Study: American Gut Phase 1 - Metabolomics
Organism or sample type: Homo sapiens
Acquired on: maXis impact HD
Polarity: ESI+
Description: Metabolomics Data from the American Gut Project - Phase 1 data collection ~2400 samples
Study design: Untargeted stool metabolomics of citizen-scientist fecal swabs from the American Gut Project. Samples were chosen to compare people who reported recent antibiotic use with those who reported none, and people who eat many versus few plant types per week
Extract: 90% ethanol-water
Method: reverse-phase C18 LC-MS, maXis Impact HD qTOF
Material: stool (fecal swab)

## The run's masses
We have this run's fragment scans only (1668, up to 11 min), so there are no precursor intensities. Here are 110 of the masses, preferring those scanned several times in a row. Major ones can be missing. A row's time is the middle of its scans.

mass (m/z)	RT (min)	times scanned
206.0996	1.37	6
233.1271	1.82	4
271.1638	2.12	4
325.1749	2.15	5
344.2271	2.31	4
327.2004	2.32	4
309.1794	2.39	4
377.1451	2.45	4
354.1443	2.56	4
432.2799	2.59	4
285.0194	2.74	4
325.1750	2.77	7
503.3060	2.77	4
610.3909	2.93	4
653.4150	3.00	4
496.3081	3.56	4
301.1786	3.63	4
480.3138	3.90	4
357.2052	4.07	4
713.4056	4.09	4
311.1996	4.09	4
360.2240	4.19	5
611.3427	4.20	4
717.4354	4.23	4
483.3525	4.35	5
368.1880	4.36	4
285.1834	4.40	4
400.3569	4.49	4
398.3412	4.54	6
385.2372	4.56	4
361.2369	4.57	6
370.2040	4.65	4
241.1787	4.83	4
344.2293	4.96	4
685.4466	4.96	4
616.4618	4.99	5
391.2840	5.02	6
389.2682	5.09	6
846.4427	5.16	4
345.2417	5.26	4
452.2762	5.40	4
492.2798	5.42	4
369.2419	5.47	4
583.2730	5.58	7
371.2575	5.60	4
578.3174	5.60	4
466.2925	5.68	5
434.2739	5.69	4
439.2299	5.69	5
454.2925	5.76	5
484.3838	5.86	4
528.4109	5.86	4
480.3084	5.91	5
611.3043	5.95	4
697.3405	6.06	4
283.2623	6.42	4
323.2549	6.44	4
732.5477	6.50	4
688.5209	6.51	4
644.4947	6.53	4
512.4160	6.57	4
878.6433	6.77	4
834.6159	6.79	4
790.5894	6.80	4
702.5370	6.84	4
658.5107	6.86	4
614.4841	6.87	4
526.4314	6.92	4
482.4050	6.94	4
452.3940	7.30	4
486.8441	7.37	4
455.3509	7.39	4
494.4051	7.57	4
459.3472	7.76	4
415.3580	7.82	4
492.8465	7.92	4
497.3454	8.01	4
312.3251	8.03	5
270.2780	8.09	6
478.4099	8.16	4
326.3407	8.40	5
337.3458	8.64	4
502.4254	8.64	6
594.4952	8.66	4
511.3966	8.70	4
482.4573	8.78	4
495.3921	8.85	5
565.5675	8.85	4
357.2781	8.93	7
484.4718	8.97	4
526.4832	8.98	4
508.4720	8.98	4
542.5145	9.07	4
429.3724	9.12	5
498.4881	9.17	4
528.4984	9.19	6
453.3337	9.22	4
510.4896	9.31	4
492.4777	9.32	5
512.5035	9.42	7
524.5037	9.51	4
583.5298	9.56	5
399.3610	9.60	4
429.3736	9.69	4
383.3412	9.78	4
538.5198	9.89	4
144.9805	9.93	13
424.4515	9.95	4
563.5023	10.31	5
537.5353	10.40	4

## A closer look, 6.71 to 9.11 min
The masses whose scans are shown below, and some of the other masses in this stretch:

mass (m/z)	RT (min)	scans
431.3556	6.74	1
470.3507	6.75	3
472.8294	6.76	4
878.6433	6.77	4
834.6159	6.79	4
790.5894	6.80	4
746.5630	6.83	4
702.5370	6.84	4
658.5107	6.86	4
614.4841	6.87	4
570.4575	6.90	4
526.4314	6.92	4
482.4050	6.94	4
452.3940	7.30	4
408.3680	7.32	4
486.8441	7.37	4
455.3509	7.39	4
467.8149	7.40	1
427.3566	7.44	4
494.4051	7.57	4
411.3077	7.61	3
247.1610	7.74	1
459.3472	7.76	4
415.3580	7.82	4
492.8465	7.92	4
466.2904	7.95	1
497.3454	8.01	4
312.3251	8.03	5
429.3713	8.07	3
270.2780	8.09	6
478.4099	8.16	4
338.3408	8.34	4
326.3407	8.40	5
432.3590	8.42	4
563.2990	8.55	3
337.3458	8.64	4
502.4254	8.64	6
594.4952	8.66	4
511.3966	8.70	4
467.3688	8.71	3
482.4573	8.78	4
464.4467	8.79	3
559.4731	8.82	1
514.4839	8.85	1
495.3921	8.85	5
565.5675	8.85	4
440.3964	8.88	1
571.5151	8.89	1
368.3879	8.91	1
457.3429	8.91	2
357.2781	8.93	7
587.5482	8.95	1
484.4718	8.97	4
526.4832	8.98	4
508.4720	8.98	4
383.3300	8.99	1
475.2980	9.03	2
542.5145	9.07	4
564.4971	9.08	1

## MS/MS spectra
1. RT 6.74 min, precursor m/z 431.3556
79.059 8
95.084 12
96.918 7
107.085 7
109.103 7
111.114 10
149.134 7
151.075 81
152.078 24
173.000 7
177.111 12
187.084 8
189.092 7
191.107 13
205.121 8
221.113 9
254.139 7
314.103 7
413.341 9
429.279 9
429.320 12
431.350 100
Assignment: Fragments with one fitting formula: 107.085 C8H11+.

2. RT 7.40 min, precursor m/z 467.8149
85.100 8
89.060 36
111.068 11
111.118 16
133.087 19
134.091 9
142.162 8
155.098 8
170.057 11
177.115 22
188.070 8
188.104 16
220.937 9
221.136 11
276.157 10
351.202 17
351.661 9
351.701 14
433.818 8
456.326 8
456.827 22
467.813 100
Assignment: Fragments with one fitting formula: 111.118 C8H15+, 89.060 C4H9O2+, 85.100 C6H13+. Commonly read as 89.060 (polyethylene glycol unit), though other structures fit.

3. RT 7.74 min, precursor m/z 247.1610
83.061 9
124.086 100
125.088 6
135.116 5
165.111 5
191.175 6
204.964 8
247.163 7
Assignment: The ion at 124.086 would be the monomer if this is a proton-bound dimer. Fragments with one fitting formula: 83.061 C4H7N2+.

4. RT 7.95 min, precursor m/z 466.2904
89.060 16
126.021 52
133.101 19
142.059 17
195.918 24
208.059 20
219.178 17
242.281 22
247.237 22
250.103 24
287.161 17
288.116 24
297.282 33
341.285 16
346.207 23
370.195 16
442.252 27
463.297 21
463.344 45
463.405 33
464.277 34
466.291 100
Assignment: Fragments with one fitting formula: 133.101 C10H13+, 89.060 C4H9O2+. Commonly read as 89.060 (polyethylene glycol unit), though other structures fit.

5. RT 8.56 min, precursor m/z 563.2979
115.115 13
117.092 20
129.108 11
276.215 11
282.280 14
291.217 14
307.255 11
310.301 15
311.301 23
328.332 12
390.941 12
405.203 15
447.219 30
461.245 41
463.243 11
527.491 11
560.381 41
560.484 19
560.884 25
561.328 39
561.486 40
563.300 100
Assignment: No annotation.

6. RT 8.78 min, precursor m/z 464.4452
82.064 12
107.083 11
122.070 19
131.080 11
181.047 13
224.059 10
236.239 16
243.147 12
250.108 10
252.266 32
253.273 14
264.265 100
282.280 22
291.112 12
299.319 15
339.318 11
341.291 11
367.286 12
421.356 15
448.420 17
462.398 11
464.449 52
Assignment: Ion formula probably C30H58NO2+. Much of the strong signal is not assigned to this ion.

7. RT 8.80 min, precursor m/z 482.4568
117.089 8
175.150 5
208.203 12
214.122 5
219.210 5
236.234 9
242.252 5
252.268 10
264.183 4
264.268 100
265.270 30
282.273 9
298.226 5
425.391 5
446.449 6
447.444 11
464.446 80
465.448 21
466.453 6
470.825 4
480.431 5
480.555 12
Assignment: A weak lead: Cer 30:1;O2, C30H59NO3, [M+H]+.
Peak assignments: 464.446: C30H58NO2+ (H2O lost); 264.268: C18H34N+; 252.268: C17H34N+; 219.210: C16H27+

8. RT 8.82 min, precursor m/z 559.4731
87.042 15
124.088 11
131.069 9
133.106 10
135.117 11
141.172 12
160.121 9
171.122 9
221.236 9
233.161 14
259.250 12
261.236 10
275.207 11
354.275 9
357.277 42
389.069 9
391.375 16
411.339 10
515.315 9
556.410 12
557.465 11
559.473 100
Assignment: Ion formula probably C36H63O4+.

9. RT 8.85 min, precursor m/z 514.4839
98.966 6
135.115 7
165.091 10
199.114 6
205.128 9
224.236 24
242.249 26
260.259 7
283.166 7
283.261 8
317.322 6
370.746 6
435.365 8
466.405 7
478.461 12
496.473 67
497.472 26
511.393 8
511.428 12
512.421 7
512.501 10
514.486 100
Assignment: Mass differences fit H2O to 496.473, 2 H2O to 478.461.

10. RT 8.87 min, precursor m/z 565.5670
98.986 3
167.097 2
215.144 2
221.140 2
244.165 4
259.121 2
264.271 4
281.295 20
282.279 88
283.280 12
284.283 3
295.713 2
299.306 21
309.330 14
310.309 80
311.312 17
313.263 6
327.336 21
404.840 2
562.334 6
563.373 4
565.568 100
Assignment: [M+H]+ of C36H72N2O2; probably N-[2-(hexadecanoylamino)ethyl]octadecanamide, CCCCCCCCCCCCCCCCCC(=O)NCCNC(=O)CCCCCCCCCCCCCCC or a near isomer.
Peak assignments: 565.568: C36H73N2O2+ precursor; 327.336: C20H43N2O+; 310.309: C20H40NO+; 299.306: C18H39N2O+; 282.279: C18H36NO+; 281.295: C18H37N2+

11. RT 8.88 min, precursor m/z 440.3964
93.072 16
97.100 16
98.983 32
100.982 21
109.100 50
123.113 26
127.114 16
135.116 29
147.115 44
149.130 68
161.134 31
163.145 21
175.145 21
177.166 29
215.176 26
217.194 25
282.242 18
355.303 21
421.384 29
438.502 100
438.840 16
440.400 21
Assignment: Fragments with one fitting formula: 97.100 C7H13+.

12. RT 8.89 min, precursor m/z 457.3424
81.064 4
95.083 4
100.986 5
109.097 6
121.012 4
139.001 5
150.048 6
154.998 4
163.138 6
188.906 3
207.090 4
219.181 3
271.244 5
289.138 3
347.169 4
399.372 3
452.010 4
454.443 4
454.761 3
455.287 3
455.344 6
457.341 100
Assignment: Ion formula probably C28H45N2O3+. This scan alone may not settle the call.

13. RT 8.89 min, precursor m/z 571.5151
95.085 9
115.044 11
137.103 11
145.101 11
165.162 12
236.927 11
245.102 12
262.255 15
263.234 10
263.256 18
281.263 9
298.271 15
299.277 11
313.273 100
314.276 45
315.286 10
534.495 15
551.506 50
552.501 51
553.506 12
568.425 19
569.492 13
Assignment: Mass differences fit HF to 551.506. Fragments with one fitting formula: 145.101 C11H13+, 95.085 C7H11+.

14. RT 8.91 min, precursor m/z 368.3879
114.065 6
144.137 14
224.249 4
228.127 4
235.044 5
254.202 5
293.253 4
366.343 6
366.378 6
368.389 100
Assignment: Ion formula probably C24H50NO+.

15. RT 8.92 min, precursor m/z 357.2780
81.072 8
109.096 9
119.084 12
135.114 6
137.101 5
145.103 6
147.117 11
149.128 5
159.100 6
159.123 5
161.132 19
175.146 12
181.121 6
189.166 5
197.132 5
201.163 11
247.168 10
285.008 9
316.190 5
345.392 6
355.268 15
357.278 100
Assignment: The ion is C24H37O2+.

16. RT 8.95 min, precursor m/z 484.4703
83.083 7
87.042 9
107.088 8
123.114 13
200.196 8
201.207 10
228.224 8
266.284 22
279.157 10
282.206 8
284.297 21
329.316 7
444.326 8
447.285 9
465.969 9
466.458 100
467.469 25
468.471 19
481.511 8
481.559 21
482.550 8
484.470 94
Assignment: A weak lead: Cer 30:0;O2, C30H61NO3, [M+H]+.
Peak assignments: 484.470: C30H62NO3+ precursor; 466.458: C30H60NO2+ (H2O lost); 266.284: C18H36N+

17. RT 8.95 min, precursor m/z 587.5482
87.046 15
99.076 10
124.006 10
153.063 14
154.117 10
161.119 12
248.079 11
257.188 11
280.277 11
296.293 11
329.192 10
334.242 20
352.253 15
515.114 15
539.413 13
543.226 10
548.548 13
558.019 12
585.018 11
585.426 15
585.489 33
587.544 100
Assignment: Ion formula probably C36H72N2NaO2+. This ion alone may not settle the call.

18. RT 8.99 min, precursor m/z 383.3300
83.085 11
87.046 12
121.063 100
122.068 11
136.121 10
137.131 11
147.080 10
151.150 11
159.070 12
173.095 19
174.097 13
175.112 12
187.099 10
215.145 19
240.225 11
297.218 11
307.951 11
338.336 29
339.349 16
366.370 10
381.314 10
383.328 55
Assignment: Ion formula probably C27H43O+. This scan alone may not settle the call. Much of the strong signal is not assigned to this ion.

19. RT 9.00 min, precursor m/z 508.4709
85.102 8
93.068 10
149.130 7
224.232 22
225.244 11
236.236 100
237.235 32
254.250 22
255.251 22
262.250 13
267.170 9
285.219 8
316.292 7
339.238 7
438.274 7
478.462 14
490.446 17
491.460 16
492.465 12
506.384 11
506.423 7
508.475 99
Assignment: Probably Cer 32:2;O2, C32H61NO3, as [M+H]+.

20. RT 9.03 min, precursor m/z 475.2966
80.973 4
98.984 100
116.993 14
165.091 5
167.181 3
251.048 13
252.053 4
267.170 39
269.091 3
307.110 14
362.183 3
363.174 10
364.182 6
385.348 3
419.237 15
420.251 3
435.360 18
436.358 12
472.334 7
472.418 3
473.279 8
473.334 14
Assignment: Ion formula probably C28H44O4P+. This scan alone may not settle the call.
Peak assignments: 363.174: C20H28O4P+ (C8H16 lost); 307.110: C16H20O4P+ (C12H24 lost); 267.170: C12H28O4P+; 98.984: H4O4P+; 80.973: H2O3P+

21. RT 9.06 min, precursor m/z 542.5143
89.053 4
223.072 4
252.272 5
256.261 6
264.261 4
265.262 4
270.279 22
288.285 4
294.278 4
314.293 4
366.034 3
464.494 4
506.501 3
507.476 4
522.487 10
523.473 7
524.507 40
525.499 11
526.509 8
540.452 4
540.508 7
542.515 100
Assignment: The ion is C33H68NO4+.

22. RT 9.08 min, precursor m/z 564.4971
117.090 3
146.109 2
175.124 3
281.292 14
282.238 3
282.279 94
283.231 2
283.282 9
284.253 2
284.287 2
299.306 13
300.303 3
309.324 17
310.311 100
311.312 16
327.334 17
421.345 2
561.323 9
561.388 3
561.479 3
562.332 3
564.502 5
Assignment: A weak lead: Cer 33:0;O3, C33H67NO4, [M+Na]+. This ion alone may not settle the call.
Peak assignments: 310.311: C20H40NO+; 282.279: C18H36NO+

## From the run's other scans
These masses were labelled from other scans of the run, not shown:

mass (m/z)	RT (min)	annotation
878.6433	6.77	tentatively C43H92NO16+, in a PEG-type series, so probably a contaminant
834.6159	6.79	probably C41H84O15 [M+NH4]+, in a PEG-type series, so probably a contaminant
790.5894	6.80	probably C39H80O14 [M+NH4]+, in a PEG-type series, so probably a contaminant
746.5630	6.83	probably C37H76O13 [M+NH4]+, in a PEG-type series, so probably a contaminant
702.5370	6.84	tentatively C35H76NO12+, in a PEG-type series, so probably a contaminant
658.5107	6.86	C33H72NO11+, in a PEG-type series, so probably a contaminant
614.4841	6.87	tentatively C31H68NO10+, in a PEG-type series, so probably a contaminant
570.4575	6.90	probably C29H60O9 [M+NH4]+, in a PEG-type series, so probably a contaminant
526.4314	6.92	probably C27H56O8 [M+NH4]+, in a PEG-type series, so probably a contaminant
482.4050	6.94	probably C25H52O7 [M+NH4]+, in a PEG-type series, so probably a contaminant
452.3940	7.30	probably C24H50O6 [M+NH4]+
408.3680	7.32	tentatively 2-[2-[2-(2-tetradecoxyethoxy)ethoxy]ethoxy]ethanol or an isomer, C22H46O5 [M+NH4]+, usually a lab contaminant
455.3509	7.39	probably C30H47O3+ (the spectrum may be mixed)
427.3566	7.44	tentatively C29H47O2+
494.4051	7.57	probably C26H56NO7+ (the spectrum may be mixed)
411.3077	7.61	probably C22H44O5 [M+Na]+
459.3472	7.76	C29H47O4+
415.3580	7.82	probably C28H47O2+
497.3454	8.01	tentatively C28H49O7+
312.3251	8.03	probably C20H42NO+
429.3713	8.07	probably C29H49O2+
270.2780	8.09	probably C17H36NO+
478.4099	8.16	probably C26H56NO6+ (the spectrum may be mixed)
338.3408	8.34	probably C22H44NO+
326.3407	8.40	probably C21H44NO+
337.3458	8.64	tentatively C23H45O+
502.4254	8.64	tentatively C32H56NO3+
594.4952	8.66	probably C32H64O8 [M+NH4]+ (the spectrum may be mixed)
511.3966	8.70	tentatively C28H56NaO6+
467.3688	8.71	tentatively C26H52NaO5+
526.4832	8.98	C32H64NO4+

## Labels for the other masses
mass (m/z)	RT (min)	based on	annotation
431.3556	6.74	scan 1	no label
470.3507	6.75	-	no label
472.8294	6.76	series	likely an ethoxylated polymer, one of a series 44.026 Da apart in neutral mass
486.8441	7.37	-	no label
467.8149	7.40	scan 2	no label
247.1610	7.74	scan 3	no label
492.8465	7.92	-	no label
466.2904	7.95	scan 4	no label
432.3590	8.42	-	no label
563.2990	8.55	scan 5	no label
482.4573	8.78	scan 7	tentatively Cer 30:1;O2, C30H59NO3 [M+H]+
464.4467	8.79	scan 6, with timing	probably [M+H-H2O]+ of the molecule that gives 482.4573 (tentatively Cer 30:1;O2)
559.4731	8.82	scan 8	tentatively C36H63O4+
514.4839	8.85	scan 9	no label
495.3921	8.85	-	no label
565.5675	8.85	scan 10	likely N-[2-(hexadecanoylamino)ethyl]octadecanamide or an isomer, C36H72N2O2 [M+H]+, usually a lab contaminant
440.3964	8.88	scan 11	no label
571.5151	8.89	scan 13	no label
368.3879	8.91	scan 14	tentatively C24H50NO+
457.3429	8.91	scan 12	tentatively C28H45N2O3+
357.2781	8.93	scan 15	probably C24H37O2+
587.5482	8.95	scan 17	tentatively C36H72N2NaO2+
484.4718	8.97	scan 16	tentatively Cer 30:0;O2, C30H61NO3 [M+H]+
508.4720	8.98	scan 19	likely Cer 32:2;O2, C32H61NO3 [M+H]+
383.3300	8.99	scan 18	tentatively C27H43O+ (the spectrum may be mixed)
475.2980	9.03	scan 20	tentatively C28H44O4P+
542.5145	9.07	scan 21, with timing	probably [M+H]+ of the molecule that gives 564.4971 (tentatively Cer 33:0;O3)
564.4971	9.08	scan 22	tentatively Cer 33:0;O3, C33H67NO4 [M+Na]+

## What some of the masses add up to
- At 8.78 min, 2 masses probably come from one molecule, tentatively Cer 30:1;O2 (C30H59NO3): 482.4573 [M+H]+ and 464.4467 [M+H-H2O]+.
- At 9.08 min, 2 masses probably come from one molecule, tentatively Cer 33:0;O3 (C33H67NO4): 564.4971 [M+Na]+ and 542.5145 [M+H]+.